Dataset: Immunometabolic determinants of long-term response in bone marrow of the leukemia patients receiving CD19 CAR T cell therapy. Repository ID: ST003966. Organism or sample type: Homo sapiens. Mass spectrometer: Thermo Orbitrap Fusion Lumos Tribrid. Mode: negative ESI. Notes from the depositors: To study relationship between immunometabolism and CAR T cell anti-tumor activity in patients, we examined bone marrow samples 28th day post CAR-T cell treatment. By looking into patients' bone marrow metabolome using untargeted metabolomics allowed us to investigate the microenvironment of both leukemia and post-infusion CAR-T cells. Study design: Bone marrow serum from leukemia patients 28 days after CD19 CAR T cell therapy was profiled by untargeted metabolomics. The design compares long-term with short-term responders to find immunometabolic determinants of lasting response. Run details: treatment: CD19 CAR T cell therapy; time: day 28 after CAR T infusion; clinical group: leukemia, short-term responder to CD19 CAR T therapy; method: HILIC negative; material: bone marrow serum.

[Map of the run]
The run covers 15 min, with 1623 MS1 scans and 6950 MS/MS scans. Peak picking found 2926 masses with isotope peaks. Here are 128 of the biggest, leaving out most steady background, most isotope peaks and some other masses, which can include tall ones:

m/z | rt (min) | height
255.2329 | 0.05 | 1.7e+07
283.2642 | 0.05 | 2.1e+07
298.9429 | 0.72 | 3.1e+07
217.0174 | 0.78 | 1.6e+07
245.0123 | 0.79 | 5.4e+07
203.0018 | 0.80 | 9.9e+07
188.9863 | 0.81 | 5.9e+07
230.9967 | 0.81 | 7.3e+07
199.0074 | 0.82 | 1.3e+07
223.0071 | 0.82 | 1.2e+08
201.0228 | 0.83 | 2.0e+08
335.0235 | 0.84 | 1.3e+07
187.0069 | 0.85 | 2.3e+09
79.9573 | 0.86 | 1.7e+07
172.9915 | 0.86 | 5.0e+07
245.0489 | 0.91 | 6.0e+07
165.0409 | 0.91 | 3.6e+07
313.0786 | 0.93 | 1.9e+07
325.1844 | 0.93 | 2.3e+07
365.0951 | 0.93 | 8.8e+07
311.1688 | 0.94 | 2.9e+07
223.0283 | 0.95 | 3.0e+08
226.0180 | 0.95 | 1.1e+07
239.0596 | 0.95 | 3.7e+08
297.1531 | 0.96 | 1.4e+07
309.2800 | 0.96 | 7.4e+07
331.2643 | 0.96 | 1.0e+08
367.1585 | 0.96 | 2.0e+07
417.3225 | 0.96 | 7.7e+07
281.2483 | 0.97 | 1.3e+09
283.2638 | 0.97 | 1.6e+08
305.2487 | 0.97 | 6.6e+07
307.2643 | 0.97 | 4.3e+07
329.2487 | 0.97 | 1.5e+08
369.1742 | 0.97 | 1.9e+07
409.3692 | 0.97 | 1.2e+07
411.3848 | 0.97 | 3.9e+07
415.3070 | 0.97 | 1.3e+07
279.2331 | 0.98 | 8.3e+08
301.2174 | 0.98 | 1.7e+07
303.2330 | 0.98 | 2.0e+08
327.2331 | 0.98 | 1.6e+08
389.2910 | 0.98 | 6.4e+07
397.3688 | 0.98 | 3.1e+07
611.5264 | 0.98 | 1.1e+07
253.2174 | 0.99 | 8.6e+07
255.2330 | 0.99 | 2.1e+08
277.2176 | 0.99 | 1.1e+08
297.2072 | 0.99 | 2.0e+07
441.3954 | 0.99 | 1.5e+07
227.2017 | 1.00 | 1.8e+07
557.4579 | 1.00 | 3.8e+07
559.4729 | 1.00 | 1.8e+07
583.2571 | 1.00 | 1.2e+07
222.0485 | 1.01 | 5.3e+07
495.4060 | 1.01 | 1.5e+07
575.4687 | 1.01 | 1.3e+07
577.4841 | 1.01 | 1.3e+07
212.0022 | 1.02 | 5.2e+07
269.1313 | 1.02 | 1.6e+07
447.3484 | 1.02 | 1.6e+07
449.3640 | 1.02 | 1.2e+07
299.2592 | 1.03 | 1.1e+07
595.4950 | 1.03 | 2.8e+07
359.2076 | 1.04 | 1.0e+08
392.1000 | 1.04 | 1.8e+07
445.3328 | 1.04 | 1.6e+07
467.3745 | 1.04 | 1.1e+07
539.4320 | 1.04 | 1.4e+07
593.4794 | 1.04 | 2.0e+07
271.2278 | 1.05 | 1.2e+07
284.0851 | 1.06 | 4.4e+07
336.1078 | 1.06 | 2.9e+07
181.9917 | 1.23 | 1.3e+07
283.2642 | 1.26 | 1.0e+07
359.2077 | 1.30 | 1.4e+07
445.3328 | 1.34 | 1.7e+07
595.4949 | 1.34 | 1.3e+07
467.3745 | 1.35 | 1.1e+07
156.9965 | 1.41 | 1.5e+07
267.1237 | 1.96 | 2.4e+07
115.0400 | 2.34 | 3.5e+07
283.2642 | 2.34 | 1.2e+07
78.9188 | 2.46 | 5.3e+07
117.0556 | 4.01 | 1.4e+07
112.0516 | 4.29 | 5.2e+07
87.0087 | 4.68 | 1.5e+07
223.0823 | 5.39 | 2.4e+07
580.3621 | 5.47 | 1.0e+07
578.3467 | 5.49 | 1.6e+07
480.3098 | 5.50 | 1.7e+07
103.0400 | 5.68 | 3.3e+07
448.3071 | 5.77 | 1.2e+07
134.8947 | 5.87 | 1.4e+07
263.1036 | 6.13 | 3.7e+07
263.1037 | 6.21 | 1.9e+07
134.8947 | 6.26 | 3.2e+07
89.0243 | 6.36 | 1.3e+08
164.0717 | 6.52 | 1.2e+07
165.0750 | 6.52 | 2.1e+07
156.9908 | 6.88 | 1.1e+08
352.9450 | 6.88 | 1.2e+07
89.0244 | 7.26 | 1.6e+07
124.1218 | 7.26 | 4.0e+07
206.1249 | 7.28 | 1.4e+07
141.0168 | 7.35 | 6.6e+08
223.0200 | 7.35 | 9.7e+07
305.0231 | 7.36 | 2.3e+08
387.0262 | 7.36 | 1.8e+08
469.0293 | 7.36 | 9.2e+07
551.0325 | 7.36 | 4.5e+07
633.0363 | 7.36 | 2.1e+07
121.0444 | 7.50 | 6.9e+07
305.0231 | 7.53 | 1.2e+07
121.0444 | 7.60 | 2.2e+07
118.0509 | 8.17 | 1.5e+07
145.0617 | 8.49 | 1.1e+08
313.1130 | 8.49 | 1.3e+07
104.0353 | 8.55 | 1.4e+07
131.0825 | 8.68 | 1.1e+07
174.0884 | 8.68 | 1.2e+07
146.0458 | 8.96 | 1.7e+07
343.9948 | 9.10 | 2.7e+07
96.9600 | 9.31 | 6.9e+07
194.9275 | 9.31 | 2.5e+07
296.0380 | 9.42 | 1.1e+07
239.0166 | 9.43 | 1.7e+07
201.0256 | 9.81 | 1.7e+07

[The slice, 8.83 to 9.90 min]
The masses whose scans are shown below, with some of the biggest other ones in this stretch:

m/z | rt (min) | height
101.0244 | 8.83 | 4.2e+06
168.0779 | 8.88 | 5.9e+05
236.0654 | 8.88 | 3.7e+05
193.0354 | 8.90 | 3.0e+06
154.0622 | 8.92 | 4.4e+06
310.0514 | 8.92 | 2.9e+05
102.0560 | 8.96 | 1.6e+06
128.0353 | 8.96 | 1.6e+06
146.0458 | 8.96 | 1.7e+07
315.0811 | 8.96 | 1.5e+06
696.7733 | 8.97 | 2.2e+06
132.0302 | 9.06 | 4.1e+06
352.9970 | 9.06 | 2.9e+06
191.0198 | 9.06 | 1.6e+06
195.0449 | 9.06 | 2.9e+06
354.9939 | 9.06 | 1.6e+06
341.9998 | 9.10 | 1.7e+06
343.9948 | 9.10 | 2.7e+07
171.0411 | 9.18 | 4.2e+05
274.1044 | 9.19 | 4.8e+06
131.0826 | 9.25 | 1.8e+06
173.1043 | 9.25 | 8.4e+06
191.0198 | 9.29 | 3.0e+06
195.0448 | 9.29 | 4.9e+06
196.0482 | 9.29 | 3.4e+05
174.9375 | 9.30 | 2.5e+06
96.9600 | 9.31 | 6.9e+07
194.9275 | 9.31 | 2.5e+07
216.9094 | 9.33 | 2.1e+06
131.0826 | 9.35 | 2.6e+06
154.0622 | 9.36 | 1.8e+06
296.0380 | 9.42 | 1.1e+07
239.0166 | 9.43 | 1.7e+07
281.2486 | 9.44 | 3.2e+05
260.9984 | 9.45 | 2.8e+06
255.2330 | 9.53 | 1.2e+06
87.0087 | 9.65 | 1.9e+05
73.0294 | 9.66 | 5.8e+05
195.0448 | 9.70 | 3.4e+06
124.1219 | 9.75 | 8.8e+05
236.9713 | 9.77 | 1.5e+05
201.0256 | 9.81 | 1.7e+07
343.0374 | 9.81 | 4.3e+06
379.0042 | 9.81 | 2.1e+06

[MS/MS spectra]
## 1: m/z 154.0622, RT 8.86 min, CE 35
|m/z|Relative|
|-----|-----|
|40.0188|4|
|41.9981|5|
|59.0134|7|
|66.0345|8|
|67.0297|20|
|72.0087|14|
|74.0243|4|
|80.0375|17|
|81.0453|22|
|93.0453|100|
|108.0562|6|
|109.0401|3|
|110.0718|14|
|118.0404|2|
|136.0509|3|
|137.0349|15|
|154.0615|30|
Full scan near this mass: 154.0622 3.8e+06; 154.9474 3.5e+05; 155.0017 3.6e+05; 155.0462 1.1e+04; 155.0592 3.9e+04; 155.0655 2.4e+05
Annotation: C6H9N3O2, seen as [M-H]-. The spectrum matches histidine, NC(Cc1cnc[nH]1)C(=O)O (MSI level 2). Isomers are not excluded.
Peaks: 66.0345 = C4H4N- | 67.0297 = C3H3N2- | 72.0087 = C2H2NO2- | 74.0243 = C2H4NO2- glycinate | 80.0375 = C4H4N2-• | 81.0453 = C4H5N2- | 93.0453 = C5H5N2- | 108.0562 = C5H6N3- | 109.0401 = C5H5N2O- | 110.0718 = C5H8N3- | 118.0404 = C6H4N3- | 136.0509 = C6H6N3O- | 137.0349 = C6H5N2O2- | 154.0615 = C6H8N3O2- (precursor)

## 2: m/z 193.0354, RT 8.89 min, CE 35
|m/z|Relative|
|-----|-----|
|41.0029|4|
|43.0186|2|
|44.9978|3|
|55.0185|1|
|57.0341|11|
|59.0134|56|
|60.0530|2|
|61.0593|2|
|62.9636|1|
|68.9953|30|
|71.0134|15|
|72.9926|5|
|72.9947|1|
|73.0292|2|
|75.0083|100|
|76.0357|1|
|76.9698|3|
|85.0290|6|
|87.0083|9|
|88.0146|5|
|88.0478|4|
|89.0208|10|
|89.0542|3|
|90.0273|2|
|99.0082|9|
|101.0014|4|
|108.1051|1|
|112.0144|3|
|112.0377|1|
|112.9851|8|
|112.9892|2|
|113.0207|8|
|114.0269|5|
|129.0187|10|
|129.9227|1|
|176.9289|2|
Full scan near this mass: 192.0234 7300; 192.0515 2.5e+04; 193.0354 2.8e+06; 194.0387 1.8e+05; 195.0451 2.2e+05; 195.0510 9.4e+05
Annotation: The ion is C6H9O7-.
Peaks: 41.0029 = C2HO- | 57.0341 = C3H5O- | 59.0134 = C2H3O2- | 71.0134 = C3H3O2- | 72.9926 = C2HO3- | 75.0083 = C2H3O3- | 85.0290 = C4H5O2- | 87.0083 = C3H3O3- | 99.0082 = C4H3O3- | 129.0187 = C5H5O4-

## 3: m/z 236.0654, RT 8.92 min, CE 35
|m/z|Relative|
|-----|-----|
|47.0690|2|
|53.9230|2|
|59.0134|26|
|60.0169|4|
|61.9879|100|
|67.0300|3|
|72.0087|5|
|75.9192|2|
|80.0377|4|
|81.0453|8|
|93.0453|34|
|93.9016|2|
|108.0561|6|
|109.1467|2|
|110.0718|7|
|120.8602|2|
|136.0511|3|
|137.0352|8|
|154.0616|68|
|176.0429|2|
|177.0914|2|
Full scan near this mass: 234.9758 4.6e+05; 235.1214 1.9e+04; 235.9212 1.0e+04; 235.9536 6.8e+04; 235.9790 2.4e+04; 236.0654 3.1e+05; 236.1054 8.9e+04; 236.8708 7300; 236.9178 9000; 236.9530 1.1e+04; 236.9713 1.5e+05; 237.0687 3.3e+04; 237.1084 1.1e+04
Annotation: Elutes with scan 1, and the two masses fit one molecule, C6H9N3O2, as [M-H]- there and [M-H+CH3COONa]- here. That would make the ion C8H11N3NaO4-.
Peaks: 59.0134 = C2H3O2- | 72.0087 = C2H2NO2- | 81.0453 = C4H5N2- | 93.0453 = C5H5N2- | 108.0561 = C5H6N3- | 110.0718 = C5H8N3- | 137.0352 = C6H5N2O2- | 154.0616 = C6H8N3O2-

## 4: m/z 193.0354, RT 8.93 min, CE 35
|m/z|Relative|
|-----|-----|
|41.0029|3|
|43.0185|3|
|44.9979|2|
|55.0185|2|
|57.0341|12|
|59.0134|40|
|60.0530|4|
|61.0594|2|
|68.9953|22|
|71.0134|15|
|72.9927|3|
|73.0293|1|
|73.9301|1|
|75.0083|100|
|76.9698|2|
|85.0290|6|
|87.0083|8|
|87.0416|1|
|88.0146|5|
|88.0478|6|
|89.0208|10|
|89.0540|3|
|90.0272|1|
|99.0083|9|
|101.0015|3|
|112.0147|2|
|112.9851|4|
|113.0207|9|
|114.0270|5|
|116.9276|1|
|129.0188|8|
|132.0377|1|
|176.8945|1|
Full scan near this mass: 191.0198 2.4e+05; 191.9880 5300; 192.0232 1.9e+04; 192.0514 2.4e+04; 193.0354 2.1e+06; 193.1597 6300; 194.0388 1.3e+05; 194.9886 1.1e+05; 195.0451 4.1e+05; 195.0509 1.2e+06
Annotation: Ion C6H9O7-, likely [M-H]- of C6H10O7; structure open.
Peaks: 57.0341 = C3H5O- | 59.0134 = C2H3O2- | 71.0134 = C3H3O2- | 75.0083 = C2H3O3- | 85.0290 = C4H5O2- | 87.0083 = C3H3O3- | 99.0083 = C4H3O3- | 129.0188 = C5H5O4-

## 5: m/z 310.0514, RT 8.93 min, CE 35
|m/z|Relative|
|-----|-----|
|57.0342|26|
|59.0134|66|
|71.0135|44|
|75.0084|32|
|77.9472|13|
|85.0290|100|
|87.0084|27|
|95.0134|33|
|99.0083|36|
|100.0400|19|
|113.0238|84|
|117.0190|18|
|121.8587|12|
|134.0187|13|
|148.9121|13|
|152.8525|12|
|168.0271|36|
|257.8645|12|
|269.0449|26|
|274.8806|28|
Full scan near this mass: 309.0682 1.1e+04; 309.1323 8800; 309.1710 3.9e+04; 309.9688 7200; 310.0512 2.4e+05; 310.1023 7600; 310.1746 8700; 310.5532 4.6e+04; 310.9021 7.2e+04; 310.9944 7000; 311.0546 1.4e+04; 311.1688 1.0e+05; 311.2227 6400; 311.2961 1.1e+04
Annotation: Mass differences fit C6H8O6 to 134.0187. By mass alone: 117.0190 C4H5O4-, 113.0238 C5H5O3-, 100.0400 C4H6NO2-, 99.0083 C4H3O3-, 95.0134 C5H3O2-, 87.0084 C3H3O3-, 85.0290 C4H5O2-, 75.0084 C2H3O3-, 71.0135 C3H3O2-, 59.0134 C2H3O2-, 57.0342 C3H5O-. Possible markers: 113.0238 (hexuronic acid or hexose fragment).

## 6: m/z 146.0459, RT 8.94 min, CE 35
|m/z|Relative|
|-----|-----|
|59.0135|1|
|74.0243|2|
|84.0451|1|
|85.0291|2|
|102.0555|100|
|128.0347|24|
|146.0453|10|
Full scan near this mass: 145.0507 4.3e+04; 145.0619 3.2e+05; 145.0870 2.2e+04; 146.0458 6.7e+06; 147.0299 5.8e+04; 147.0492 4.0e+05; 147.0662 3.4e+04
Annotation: The ion is C5H8NO4-.
Peaks: 102.0555 = C4H8NO2- | 128.0347 = C5H6NO3- | 146.0453 = C5H8NO4- (precursor)

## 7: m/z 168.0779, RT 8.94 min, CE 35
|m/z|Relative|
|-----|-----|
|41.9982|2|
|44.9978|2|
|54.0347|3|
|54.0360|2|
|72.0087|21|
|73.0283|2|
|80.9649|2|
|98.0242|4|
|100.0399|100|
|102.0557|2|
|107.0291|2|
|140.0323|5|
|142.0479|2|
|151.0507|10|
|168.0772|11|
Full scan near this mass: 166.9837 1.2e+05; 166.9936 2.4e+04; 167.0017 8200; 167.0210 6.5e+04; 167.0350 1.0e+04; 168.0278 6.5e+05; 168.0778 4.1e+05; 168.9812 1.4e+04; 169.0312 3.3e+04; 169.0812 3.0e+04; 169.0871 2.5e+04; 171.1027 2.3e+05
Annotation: Ion C7H10N3O2-, likely [M-H]- of C7H11N3O2; structure open.
Peaks: 72.0087 = C2H2NO2- | 100.0399 = C4H6NO2- | 151.0507 = C7H7N2O2- | 168.0772 = C7H10N3O2- (precursor)
Candidates for C7H11N3O2 [M-H]-, with the chance of each: 2-amino-4-imidazol-1-ylbutanoic acid, NC(CCn1ccnc1)C(=O)O 0.15 | 2-amino-4-pyrazol-1-ylbutanoic acid, NC(CCn1cccn1)C(=O)O 0.03 | not listed 0.82

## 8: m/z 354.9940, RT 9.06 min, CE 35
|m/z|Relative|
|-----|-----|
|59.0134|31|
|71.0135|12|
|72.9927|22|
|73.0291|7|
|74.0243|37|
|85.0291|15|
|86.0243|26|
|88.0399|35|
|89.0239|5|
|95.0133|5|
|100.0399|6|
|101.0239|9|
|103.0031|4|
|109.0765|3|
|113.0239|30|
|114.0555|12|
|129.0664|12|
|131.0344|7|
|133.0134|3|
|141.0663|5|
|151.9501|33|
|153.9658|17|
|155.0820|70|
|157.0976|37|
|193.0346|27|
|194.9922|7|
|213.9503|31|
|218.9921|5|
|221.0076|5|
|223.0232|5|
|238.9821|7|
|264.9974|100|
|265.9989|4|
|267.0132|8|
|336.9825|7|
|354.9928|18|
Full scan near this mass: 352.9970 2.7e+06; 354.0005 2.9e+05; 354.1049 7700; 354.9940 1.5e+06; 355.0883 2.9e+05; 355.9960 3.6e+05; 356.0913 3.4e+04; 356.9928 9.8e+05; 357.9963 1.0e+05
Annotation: By mass alone: 131.0344 C5H7O4-, 129.0664 C5H9N2O2-, 114.0555 C5H8NO2-, 113.0239 C5H5O3-, 101.0239 C4H5O3-, 100.0399 C4H6NO2-, 95.0133 C5H3O2-, 89.0239 C3H5O3-, 88.0399 C3H6NO2-, 86.0243 C3H4NO2-, 85.0291 C4H5O2-, 74.0243 C2H4NO2-, 73.0291 C3H5O2-, 72.9927 C2HO3-, 71.0135 C3H3O2-, 59.0134 C2H3O2-. Possible markers: 113.0239 (hexuronic acid or hexose fragment), 74.0243 (glycinate).

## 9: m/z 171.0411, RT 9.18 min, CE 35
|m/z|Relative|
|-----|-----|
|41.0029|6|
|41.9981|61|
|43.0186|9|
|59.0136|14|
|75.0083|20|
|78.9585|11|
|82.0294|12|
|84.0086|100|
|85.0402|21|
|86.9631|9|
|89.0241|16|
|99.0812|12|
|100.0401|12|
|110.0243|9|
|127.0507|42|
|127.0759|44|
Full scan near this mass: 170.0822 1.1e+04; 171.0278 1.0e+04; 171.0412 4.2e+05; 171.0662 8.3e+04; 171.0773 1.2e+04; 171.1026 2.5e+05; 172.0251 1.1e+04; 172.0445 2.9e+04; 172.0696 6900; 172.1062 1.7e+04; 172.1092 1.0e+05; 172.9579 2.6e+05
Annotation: Ion C6H7N2O4-, likely [M-H]- of C6H8N2O4; structure open.
Peaks: 41.0029 = C2HO- | 41.9981 = CNO- | 43.0186 = C2H3O- | 59.0136 = C2H3O2- | 75.0083 = C2H3O3- | 82.0294 = C4H4NO- | 84.0086 = C3H2NO2- | 85.0402 = C3H5N2O- | 89.0241 = C3H5O3- | 100.0401 = C4H6NO2- | 110.0243 = C5H4NO2- | 127.0507 = C5H7N2O2-
Candidates for C6H8N2O4 [M-H]-, with the chance of each: 3-(5-oxoisoxazolin-4-yl)-L-alanine, NC(Cc1c[nH]oc1=O)C(=O)O 0.38 | 2-amino-3-(5-oxo-4,5-dihydro-1,2-oxazol-4-yl)propanoic acid, NC(CC1C=NOC1=O)C(=O)O 0.20 | BIOYA, NC(Cn1ccc(=O)o1)C(=O)O 0.10 | not listed 0.32

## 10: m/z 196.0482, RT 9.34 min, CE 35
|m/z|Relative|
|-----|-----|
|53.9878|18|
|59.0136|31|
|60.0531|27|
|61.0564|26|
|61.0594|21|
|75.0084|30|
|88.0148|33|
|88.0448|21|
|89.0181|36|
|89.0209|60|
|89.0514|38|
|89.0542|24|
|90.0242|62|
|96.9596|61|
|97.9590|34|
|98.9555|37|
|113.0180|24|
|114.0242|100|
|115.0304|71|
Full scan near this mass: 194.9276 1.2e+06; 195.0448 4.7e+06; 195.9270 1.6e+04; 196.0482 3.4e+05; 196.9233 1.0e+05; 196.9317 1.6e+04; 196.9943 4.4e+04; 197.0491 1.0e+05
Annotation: By mass alone: 75.0084 C2H3O3-, 59.0136 C2H3O2-.

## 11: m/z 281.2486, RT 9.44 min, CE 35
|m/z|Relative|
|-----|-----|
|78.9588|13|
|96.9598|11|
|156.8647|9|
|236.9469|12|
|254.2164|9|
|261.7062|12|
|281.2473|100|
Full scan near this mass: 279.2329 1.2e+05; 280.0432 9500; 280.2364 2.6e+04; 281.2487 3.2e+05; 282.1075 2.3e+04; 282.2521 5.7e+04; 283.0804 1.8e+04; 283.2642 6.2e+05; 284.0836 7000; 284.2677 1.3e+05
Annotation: Ion formula probably C18H33O2-.

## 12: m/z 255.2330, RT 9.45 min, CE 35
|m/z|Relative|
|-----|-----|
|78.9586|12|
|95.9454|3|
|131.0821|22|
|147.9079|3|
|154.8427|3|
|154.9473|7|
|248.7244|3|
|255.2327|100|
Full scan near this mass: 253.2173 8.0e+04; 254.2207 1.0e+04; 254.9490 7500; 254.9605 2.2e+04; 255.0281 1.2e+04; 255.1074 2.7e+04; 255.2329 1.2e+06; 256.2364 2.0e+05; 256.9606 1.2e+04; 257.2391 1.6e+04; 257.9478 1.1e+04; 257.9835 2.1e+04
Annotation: Ion formula probably C16H31O2-.

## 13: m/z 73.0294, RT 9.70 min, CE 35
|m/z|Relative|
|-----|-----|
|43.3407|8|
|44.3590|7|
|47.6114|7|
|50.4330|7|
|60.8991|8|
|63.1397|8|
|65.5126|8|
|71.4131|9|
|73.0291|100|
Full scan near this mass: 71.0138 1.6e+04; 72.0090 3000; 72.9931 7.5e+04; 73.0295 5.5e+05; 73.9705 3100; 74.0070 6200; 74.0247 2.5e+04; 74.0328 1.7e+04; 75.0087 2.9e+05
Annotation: The ion is C3H5O2-. This scan alone may not settle the call.

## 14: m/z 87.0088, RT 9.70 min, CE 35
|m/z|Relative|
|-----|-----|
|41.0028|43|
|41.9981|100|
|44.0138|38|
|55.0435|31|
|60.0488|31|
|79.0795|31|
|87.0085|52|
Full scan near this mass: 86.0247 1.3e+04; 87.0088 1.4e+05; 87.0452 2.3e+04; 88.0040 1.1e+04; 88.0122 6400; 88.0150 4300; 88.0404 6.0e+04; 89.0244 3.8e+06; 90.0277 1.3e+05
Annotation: Ion formula probably C3H3O3-. Much of the strong signal is not assigned to this ion.

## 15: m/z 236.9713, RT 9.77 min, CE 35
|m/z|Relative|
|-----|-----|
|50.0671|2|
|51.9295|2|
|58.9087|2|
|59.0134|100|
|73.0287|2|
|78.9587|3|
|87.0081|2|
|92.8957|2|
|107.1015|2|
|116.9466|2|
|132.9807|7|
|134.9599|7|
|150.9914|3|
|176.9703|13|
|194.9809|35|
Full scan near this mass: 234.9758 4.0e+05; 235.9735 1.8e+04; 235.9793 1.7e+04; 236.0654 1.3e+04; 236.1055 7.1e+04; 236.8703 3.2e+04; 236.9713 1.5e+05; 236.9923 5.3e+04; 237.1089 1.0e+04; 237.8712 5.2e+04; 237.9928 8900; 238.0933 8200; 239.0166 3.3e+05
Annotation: Reads as inorganic or metal-containing ion.

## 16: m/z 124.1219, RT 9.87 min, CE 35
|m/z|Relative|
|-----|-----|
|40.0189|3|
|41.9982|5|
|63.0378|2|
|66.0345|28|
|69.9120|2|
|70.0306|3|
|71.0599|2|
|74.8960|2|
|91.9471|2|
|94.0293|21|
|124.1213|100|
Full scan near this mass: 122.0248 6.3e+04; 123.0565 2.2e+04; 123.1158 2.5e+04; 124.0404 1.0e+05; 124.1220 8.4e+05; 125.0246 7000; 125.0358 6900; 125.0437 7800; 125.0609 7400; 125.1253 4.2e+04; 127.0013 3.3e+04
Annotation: Not annotated.

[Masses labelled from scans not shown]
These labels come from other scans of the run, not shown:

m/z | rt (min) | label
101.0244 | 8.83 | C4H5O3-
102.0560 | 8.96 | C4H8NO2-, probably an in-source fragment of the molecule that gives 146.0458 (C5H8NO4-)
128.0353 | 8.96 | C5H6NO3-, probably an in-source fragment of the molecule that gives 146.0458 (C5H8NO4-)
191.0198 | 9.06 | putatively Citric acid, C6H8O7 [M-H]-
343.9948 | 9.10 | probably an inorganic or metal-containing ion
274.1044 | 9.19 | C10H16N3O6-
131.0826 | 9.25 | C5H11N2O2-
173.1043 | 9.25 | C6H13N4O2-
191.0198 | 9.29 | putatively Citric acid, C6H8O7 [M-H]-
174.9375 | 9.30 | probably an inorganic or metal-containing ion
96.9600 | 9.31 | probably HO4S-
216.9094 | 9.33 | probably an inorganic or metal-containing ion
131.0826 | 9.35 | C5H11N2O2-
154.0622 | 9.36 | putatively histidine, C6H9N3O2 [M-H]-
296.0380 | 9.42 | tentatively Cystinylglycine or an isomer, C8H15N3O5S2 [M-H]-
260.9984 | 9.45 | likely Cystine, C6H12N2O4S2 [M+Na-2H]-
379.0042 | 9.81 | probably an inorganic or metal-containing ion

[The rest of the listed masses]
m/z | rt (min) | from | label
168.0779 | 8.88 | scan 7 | probably C7H11N3O2 [M-H]-
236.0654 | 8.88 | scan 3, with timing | probably [M-H+CH3COONa]- of the molecule that gives 154.0622 (putatively histidine)
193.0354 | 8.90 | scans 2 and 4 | probably C6H10O7 [M-H]-
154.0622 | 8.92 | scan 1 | putatively histidine, C6H9N3O2 [M-H]-
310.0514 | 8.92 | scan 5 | unknown
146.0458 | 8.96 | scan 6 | C5H8NO4-
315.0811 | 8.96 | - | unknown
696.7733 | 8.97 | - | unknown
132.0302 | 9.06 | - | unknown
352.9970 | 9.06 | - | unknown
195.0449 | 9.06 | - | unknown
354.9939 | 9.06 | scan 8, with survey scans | probably an isotope peak of 352.9970
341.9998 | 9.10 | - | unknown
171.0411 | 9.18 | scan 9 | probably C6H8N2O4 [M-H]-
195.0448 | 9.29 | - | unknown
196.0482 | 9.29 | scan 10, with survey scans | probably an isotope peak of 195.0448
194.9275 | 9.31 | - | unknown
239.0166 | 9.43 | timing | probably [M-H]- of the molecule that gives 260.9984 (likely Cystine)
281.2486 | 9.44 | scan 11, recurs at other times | tentatively C18H33O2- (perhaps background, or a peak's tail)
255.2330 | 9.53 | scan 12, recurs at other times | tentatively C16H31O2- (perhaps background, or a peak's tail)
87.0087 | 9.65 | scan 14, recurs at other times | tentatively C3H3O3- (the spectrum may be mixed) (perhaps background, or a peak's tail)
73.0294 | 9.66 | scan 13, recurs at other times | probably C3H5O2- (perhaps background, or a peak's tail)
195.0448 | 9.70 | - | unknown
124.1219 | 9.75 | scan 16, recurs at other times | unknown (perhaps background, or a peak's tail)
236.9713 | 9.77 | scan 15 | probably an inorganic or metal-containing ion
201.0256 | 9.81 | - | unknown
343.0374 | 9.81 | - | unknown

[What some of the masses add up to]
- At 8.92 min, 2 masses probably come from one molecule, putatively histidine (C6H9N3O2): 154.0622 [M-H]- and 236.0654 [M-H+CH3COONa]-.
- At 9.45 min, 2 masses probably come from one molecule, likely Cystine (C6H12N2O4S2): 260.9984 [M+Na-2H]- and 239.0166 [M-H]-.